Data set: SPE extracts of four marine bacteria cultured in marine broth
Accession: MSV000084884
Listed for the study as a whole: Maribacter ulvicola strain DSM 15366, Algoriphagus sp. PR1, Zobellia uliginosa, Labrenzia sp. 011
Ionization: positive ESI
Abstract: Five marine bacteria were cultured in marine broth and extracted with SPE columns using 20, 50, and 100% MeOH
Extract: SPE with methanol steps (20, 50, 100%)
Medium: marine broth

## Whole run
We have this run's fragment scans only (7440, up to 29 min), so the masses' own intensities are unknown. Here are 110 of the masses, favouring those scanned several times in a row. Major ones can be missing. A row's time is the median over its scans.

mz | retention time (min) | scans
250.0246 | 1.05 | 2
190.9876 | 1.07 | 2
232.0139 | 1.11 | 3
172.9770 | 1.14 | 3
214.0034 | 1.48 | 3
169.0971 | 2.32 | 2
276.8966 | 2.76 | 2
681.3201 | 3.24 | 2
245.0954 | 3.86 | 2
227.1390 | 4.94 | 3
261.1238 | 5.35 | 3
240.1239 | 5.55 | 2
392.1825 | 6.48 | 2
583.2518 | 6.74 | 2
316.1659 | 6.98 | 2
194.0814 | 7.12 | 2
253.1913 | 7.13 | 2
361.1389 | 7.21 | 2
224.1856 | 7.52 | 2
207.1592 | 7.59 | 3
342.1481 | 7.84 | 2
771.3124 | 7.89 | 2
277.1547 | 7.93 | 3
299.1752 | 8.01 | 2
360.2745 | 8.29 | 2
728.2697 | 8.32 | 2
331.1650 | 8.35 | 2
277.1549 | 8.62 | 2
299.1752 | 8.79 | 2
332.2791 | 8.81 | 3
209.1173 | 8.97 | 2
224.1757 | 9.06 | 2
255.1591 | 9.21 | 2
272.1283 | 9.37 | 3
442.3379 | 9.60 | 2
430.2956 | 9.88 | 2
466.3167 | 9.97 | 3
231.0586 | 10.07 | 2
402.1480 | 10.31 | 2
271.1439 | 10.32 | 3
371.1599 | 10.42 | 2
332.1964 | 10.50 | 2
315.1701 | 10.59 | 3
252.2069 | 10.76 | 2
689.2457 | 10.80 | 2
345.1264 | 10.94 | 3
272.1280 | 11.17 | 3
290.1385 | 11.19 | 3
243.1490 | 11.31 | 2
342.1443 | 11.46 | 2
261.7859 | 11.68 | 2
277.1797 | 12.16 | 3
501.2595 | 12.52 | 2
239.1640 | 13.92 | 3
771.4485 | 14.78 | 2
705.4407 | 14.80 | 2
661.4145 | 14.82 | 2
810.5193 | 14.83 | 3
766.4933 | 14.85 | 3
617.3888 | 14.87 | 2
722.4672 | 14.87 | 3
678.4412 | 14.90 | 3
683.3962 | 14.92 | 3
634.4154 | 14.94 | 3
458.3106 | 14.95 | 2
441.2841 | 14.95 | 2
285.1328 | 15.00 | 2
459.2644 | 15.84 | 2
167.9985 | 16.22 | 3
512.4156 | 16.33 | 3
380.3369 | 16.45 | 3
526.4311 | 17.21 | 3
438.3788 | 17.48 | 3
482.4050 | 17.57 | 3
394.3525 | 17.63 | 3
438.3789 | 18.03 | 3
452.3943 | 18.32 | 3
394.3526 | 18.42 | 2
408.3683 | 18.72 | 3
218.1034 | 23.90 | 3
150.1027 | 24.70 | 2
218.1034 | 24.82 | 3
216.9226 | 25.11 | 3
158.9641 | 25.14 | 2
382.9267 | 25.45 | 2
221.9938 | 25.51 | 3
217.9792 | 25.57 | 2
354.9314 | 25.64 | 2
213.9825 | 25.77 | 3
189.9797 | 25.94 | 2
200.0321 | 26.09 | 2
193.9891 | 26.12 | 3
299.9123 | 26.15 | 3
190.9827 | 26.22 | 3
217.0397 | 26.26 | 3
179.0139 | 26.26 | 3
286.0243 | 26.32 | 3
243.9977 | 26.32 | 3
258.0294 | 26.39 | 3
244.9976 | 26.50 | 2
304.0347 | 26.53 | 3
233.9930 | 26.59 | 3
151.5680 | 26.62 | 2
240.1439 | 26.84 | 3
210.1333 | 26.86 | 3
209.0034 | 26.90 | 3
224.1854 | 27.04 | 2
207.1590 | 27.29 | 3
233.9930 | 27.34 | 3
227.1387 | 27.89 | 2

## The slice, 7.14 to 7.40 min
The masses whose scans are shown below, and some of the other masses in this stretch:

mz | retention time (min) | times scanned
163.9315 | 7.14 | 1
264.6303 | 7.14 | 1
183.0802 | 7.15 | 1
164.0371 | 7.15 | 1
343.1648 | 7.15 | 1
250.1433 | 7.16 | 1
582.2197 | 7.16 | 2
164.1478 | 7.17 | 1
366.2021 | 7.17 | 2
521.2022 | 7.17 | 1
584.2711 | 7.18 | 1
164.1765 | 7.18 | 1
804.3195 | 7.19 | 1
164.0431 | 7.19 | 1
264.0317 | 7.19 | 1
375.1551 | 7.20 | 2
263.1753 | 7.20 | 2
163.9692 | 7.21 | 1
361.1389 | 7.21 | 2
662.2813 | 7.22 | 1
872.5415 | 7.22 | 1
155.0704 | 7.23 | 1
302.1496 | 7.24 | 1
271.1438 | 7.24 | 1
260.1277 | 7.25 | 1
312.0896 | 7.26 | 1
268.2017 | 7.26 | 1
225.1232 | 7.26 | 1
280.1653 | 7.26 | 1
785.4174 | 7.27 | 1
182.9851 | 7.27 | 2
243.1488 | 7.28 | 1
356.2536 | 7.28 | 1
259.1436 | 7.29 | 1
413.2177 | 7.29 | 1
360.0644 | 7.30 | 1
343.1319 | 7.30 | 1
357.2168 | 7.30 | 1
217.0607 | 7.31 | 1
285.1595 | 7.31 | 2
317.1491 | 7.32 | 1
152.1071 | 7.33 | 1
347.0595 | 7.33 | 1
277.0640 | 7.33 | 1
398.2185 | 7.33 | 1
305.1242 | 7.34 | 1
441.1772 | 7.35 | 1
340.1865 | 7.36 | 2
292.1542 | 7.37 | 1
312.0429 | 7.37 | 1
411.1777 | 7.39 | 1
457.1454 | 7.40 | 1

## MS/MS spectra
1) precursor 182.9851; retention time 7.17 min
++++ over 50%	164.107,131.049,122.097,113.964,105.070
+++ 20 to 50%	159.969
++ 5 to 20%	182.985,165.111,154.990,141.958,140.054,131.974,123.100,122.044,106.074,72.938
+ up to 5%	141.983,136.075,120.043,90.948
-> Likely inorganic or metal-containing ion. A better scan would help confirm this. Confidence 0.78.

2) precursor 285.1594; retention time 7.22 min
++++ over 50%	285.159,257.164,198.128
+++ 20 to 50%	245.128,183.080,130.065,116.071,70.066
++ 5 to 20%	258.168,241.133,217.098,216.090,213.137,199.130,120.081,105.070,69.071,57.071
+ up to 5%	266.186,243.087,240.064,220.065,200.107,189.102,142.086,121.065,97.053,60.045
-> C17H21N2O2+; most likely C17H20N2O2 as [M+H]+. No structure assigned. Confidence 0.81.
Peak assignments:
- 57.071: C4H9+
- 69.071: C5H9+
- 70.066: C4H8N+
- 105.070: C8H9+
- 116.071: C5H10NO2+
- 120.081: C8H10N+
- 121.065: C8H9O+
- 130.065: C9H8N+
- 183.080: C13H11O+
- 189.102: C11H13N2O+ (C6H8O lost)
- 198.128: C14H16N+ (C3H5NO2 lost)
- 200.107: C13H14NO+ (C4H7NO lost)
- 213.137: C14H17N2+ (C3H4O2 lost)
- 216.090: C12H12N2O2+•
- 217.098: C12H13N2O2+ (C5H8 lost)
- 241.133: C15H17N2O+ (C2H4O lost)
- 245.128: C14H17N2O2+ (C3H4 lost)
- 257.164: C16H21N2O+ (CO lost)
- 285.159: C17H21N2O2+ (precursor)

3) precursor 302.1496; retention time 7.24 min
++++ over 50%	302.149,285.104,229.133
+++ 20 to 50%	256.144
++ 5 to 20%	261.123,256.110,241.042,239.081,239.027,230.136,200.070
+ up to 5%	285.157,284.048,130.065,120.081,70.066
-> C16H20N3O3+; most likely C16H19N3O3 as [M+H]+. No structure assigned. Confidence 0.83.
Peak assignments:
- 120.081: C8H10N+
- 200.070: C12H10NO2+
- 229.133: C14H17N2O+ (C2H3NO2 lost)
- 239.081: C14H11N2O2+
- 256.144: C15H18N3O+ (CH2O2 lost)
- 261.123: C14H17N2O3+ (C2H3N lost)
- 302.149: C16H20N3O3+ (precursor)

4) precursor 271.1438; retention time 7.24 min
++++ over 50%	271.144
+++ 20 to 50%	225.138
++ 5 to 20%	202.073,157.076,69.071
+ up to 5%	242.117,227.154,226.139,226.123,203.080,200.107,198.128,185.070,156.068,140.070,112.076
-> C16H19N2O2+; most likely C16H18N2O2 as [M+H]+. No structure assigned. Confidence 0.95.
Peak assignments:
- 69.071: C5H9+
- 112.076: C6H10NO+
- 157.076: C10H9N2+
- 185.070: C11H9N2O+ (C5H10O lost)
- 198.128: C14H16N+ (C2H3NO2 lost)
- 200.107: C13H14NO+ (C3H5NO lost)
- 202.073: C11H10N2O2+•
- 225.138: C15H17N2+ (CH2O2 lost)
- 226.123: C15H16NO+ (CH3NO lost)
- 271.144: C16H19N2O2+ (precursor)
Structure candidates for C16H18N2O2 [M+H]+, most likely first:
- clavicipitic acid, CC(C)=CC1NC(C(=O)O)Cc2c[nH]c3cccc1c23 0.10
- something else 0.90

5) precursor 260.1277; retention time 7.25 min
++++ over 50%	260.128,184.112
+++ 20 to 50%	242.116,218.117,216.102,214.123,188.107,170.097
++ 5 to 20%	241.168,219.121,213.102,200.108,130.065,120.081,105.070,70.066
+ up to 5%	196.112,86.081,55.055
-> C15H18NO3+; most likely C15H17NO3 as [M+H]+. No structure assigned. Confidence 0.74.
Peak assignments:
- 55.055: C4H7+
- 70.066: C4H8N+
- 105.070: C8H9+
- 120.081: C8H10N+
- 130.065: C9H8N+
- 170.097: C12H12N+ (C3H6O3 lost)
- 184.112: C13H14N+ (C2H4O3 lost)
- 188.107: C12H14NO+ (C3H4O2 lost)
- 196.112: C14H14N+ (CH2O2 + H2O lost)
- 200.108: C13H14NO+ (C2H4O2 lost)
- 214.123: C14H16NO+ (CH2O2 lost)
- 216.102: C13H14NO2+ (C2H4O lost)
- 218.117: C13H16NO2+ (C2H2O lost)
- 260.128: C15H18NO3+ (precursor)

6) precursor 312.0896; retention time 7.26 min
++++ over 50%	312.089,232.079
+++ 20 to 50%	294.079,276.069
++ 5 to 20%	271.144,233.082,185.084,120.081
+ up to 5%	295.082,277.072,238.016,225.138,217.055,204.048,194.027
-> Tentative formulas, best first: C14H18NO5S+, score 0.58. The first would be C14H17NO5S as [M+H]+. Under C14H18NO5S+: assigned ions: 294.079 C14H16NO4S+, 276.069 C14H14NO3S+, 232.079 C13H14NOS+, 120.081 C8H10N+. Losses from the precursor: H2O to 294.079, 2 H2O to 276.069.

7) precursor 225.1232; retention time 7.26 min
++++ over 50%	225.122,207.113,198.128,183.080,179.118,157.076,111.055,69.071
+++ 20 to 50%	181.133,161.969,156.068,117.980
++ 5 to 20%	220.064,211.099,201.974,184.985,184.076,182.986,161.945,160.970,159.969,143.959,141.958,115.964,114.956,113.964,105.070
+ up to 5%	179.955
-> Losses from the precursor: H2O to 207.113, CO2 to 181.133, CH2O2 to 179.118. Low-mass fragments fit 111.055 C5H7N2O+, 105.070 C8H9+, 69.071 C5H9+.

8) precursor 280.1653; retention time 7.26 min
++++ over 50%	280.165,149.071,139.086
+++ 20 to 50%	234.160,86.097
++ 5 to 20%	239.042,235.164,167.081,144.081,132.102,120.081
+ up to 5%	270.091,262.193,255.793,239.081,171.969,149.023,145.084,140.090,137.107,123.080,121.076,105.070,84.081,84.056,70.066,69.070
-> C14H22N3O3+; most likely C14H21N3O3 as [M+H]+. No structure assigned. Confidence 0.83. Likely class: Carboxylic acids and derivatives.
Peak assignments:
- 86.097: C5H12N+
- 120.081: C8H10N+
- 132.102: C6H14NO2+
- 137.107: C8H13N2+
- 139.086: C7H11N2O+
- 144.081: C10H10N+
- 149.023: C8H5O3+
- 149.071: C8H9N2O+
- 167.081: C8H11N2O2+
- 234.160: C13H20N3O+ (CH2O2 lost)
- 280.165: C14H22N3O3+ (precursor)

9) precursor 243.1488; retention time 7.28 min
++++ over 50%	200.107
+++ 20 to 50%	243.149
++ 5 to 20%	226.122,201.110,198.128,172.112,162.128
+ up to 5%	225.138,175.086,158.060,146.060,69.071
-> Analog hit: Pirlindole | Cc1ccc2c(c1)c1c3n2CCNC3CCC1 | [M+H]+ | delta +15.9949 | +O. Formula C15H18N2O, [M+H]+. Most simply an extra oxygen (hydroxylated or oxidized form), position undetermined. The link is tentative.
Peak assignments:
- 172.112: C12H14N+ (C3H5NO lost)
- 198.128: C14H16N+ (CH3NO lost)
- 200.107: C13H14NO+ (C2H5N lost)
- 226.122: C15H16NO+ (NH3 lost)
- 243.149: C15H19N2O+ (precursor)

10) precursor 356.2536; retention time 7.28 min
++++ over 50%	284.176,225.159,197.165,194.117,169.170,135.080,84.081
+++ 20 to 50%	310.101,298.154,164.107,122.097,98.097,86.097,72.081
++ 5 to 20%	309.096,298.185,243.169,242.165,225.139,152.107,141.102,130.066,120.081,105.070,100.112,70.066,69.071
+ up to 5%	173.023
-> Best ion formula, uncertain: C18H34N3O4+. Confidence 0.58.
Peak assignments:
- 69.071: C5H9+
- 70.066: C4H8N+
- 72.081: C4H10N+
- 84.081: C5H10N+
- 86.097: C5H12N+
- 98.097: C6H12N+
- 100.112: C6H14N+
- 105.070: C8H9+
- 120.081: C8H10N+
- 122.097: C8H12N+
- 130.066: C9H8N+
- 135.080: C9H11O+
- 141.102: C7H13N2O+
- 152.107: C9H14NO+
- 164.107: C10H14NO+
- 169.170: C10H21N2+
- 194.117: C11H16NO2+
- 197.165: C11H21N2O+
- 225.139: C15H17N2+
- 225.159: C12H21N2O2+
- 242.165: C15H20N3+
- 243.169: C12H23N2O3+

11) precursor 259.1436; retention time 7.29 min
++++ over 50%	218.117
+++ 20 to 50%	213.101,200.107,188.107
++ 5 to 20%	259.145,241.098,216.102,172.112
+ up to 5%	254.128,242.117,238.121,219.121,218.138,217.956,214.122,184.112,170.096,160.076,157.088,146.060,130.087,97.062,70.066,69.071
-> Best ion formula, uncertain: C15H19N2O2+. Confidence 0.61.
Peak assignments:
- 172.112: C12H14N+ (C3H5NO2 lost)
- 188.107: C12H14NO+ (C3H5NO lost)
- 200.107: C13H14NO+ (C2H5NO lost)
- 213.101: C13H13N2O+ (C2H6O lost)
- 216.102: C13H14NO2+ (C2H5N lost)
- 218.117: C13H16NO2+ (C2H3N lost)
- 259.145: C15H19N2O2+ (precursor)

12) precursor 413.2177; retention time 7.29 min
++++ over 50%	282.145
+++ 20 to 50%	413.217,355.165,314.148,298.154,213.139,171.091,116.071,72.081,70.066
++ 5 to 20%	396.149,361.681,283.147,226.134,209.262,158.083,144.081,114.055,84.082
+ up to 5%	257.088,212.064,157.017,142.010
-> Tentative formulas, best first: C22H29N4O4+, score 0.30. Low-mass fragments fit 171.091 C11H11N2+, 144.081 C10H10N+, 116.071 C5H10NO2+, 114.055 C5H8NO2+, 84.082 C5H10N+, 72.081 C4H10N+, 70.066 C4H8N+.

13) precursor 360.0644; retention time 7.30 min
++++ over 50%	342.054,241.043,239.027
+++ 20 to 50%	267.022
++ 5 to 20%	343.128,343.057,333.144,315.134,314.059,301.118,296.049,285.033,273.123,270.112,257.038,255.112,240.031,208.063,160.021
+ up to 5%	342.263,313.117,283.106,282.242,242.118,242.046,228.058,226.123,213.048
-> Likely Indolokine A8, O=C(O)CNC(=O)C1=NC(C(=O)O)=C(c2c[nH]c3ccccc23)SC1 (C16H13N3O5S, [M+H]+). Confidence 0.72.
Peak assignments:
- 160.021: C9H6NS+
- 239.027: C13H7N2OS+
- 241.043: C13H9N2OS+
- 257.038: C13H9N2O2S+ from *C1=NC(C(=O)O)=C(c2c[nH]c3ccccc23)SC1
- 285.033: C14H9N2O3S+ from *C(=O)C1=NC(C(=O)O)=C(c2c[nH]c3ccccc23)SC1
- 296.049: C15H10N3O2S+ (CH2O2 + H2O lost)
- 314.059: C15H12N3O3S+ (CH2O2 lost)
- 342.054: C16H12N3O4S+ (H2O lost)
Structure candidates for C16H13N3O5S [M+H]+, most likely first:
- Indolokine A8, O=C(O)CNC(=O)C1=NC(C(=O)O)=C(c2c[nH]c3ccccc23)SC1 0.72
- something else 0.28

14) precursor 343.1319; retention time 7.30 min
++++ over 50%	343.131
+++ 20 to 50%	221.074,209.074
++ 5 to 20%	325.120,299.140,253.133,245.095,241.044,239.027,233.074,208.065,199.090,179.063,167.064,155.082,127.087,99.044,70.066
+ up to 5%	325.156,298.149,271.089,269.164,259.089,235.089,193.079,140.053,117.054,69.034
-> Tentative formulas, best first: C15H23N2O5S+, score 0.51. The first would be C15H22N2O5S as [M+H]+. Under C15H23N2O5S+: fragments: 325.120 C15H21N2O4S+, 271.089 C15H15N2OS+, 259.089 C14H15N2OS+, 245.095 C10H17N2O3S+, 241.044 C13H9N2OS+, 235.089 C12H15N2OS+, 233.074 C12H13N2OS+, 221.074 C11H13N2OS+, 209.074 C10H13N2OS+, 199.090 C9H15N2OS+, 193.079 C10H13N2S+, 179.063 C9H11N2S+, 167.064 C8H11N2S+, 155.082 C7H11N2O2+, 140.053 C7H10NS+, 127.087 C6H11N2O+, 117.054 C5H9O3+, 99.044 C5H7O2+, 70.066 C4H8N+, 69.034 C4H5O+. Losses from the precursor: H2O to 325.120, C8H13NO5 to 140.053.

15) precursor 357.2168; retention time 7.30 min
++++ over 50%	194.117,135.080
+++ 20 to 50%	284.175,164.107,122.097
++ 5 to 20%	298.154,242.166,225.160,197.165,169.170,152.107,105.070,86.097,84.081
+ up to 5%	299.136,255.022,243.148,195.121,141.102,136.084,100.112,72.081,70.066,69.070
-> Tentative formulas, best first: C21H29N2O3+, score 0.66. The first would be C21H28N2O3 as [M+H]+. Under C21H29N2O3+: assigned ions: 225.160 C12H21N2O2+, 197.165 C11H21N2O+, 194.117 C11H16NO2+, 169.170 C10H21N2+, 164.107 C10H14NO+, 152.107 C9H14NO+, 135.080 C9H11O+, 122.097 C8H12N+, 105.070 C8H9+, 86.097 C5H12N+, 84.081 C5H10N+.

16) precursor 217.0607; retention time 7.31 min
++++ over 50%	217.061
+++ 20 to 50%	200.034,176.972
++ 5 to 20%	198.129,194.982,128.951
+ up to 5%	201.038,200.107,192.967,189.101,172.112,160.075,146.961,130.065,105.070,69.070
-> C11H9N2O3+; most likely C11H8N2O3 as [M+H]+. No structure assigned.

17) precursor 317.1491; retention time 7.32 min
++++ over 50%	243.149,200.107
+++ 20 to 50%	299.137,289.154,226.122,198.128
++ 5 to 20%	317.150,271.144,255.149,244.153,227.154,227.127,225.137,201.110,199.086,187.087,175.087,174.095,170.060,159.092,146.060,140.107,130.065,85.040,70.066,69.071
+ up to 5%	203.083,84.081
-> Tentatively CCC(C)C(=O)C(=O)NC(Cc1c[nH]c2ccccc12)C(=O)O (C17H20N2O4, [M+H]+). Confidence 0.63.
Peak assignments:
- 69.071: C5H9+
- 70.066: C4H8N+
- 84.081: C5H10N+
- 85.040: C3H5N2O+
- 130.065: C9H8N+
- 140.107: C8H14NO+
- 146.060: C9H8NO+
- 159.092: C10H11N2+
- 170.060: C11H8NO+
- 175.087: C10H11N2O+
- 187.087: C11H11N2O+
- 198.128: C14H16N+
- 199.086: C12H11N2O+
- 200.107: C13H14NO+
- 226.122: C15H16NO+ (C2H5NO3 lost)
- 227.154: C15H19N2+ (C2H2O4 lost)
- 243.149: C15H19N2O+ (C2H2O3 lost)
- 255.149: C16H19N2O+ (CH2O3 lost)
- 271.144: C16H19N2O2+ (CH2O2 lost)
- 289.154: C16H21N2O3+ (CO lost)
- 317.150: C17H21N2O4+ (precursor)
Structure candidates for C17H20N2O4 [M+H]+, most likely first:
- CCC(C)C(=O)C(=O)NC(Cc1c[nH]c2ccccc12)C(=O)O 0.63
- something else 0.37

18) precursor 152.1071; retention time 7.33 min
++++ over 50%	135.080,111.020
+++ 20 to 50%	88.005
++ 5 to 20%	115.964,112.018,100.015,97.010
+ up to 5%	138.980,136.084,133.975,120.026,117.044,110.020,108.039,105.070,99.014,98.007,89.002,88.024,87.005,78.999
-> Composition C9H14NO+; not identified further. Much of the strong signal is not assigned to this ion.

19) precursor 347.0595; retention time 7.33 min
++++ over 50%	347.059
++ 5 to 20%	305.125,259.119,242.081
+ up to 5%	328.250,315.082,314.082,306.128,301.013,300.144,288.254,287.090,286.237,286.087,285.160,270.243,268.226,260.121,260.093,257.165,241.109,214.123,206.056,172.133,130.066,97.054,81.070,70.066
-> Low-mass fragments fit 130.066 C9H8N+, 81.070 C6H9+, 70.066 C4H8N+.

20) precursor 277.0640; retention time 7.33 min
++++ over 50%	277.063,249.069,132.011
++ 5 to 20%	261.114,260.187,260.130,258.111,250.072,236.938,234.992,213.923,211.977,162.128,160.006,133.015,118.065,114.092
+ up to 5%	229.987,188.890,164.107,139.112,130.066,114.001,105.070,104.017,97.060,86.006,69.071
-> Tentative formulas, best first: C13H13N2O3S+, score 0.53. The first would be C13H12N2O3S as [M+H]+. Under C13H13N2O3S+: fragment formulas: 249.069 C12H13N2O2S+, 160.006 C5H6NO3S+, 132.011 C4H6NO2S+, 130.066 C9H8N+, 118.065 C8H8N+, 114.001 C4H4NOS+, 69.071 C5H9+. Losses from the precursor: CO to 249.069.

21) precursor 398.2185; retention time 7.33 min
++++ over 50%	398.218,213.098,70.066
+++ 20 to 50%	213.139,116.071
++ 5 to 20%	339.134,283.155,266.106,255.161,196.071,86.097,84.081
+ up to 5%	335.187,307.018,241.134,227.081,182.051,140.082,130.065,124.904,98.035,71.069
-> Low-mass fragments fit 116.071 C5H10NO2+, 86.097 C5H12N+, 84.081 C5H10N+, 70.066 C4H8N+.

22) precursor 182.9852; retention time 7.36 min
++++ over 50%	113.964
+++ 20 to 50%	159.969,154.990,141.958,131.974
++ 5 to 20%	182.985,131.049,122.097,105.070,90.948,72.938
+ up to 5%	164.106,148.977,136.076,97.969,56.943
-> Likely inorganic or metal-containing ion. Confidence 0.80.

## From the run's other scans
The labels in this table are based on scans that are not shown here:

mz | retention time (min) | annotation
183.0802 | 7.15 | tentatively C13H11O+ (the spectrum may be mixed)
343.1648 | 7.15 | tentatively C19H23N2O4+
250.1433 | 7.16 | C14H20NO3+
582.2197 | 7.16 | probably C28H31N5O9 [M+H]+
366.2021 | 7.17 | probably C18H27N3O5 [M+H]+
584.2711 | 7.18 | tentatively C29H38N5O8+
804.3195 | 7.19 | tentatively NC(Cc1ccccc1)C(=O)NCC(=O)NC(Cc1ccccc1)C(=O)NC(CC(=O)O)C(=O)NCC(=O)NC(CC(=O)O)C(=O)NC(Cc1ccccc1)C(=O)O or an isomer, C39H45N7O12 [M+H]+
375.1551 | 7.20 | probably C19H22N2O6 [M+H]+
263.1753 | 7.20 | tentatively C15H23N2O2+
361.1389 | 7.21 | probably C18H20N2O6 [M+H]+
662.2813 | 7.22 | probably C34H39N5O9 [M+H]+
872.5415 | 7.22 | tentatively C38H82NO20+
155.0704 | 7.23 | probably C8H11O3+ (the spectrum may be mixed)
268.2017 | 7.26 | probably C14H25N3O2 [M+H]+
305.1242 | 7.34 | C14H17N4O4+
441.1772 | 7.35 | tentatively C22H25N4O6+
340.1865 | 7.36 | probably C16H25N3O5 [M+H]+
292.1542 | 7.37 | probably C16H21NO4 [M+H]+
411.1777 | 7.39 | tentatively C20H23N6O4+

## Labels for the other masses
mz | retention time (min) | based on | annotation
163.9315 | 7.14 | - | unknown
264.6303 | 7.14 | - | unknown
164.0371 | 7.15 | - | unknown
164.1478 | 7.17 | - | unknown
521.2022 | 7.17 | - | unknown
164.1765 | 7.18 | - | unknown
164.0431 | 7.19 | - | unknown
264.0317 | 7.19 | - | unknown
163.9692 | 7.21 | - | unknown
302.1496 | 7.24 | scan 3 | probably C16H19N3O3 [M+H]+
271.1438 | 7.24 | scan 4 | probably C16H18N2O2 [M+H]+
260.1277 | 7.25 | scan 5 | probably C15H17NO3 [M+H]+
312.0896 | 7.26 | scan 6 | unknown
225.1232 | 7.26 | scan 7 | unknown
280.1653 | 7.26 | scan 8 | probably C14H21N3O3 [M+H]+
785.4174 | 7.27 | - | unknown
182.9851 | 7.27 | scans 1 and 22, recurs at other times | probably an inorganic or metal-containing ion (perhaps background, or a peak's tail)
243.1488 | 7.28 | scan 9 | probably C15H18N2O [M+H]+
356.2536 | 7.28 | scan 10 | tentatively C18H34N3O4+
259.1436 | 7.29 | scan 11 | tentatively C15H19N2O2+
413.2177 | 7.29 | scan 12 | unknown
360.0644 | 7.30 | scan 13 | likely Indolokine A8, C16H13N3O5S [M+H]+
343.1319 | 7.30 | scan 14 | unknown
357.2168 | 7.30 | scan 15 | unknown
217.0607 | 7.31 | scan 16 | probably C11H8N2O3 [M+H]+
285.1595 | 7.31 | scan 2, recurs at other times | probably C17H20N2O2 [M+H]+ (perhaps background, or a peak's tail)
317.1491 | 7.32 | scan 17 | tentatively CCC(C)C(=O)C(=O)NC(Cc1c[nH]c2ccccc12)C(=O)O, C17H20N2O4 [M+H]+
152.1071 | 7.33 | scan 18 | probably C9H14NO+ (the spectrum may be mixed)
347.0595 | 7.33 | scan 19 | unknown
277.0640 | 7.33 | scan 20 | unknown
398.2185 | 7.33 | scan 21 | unknown
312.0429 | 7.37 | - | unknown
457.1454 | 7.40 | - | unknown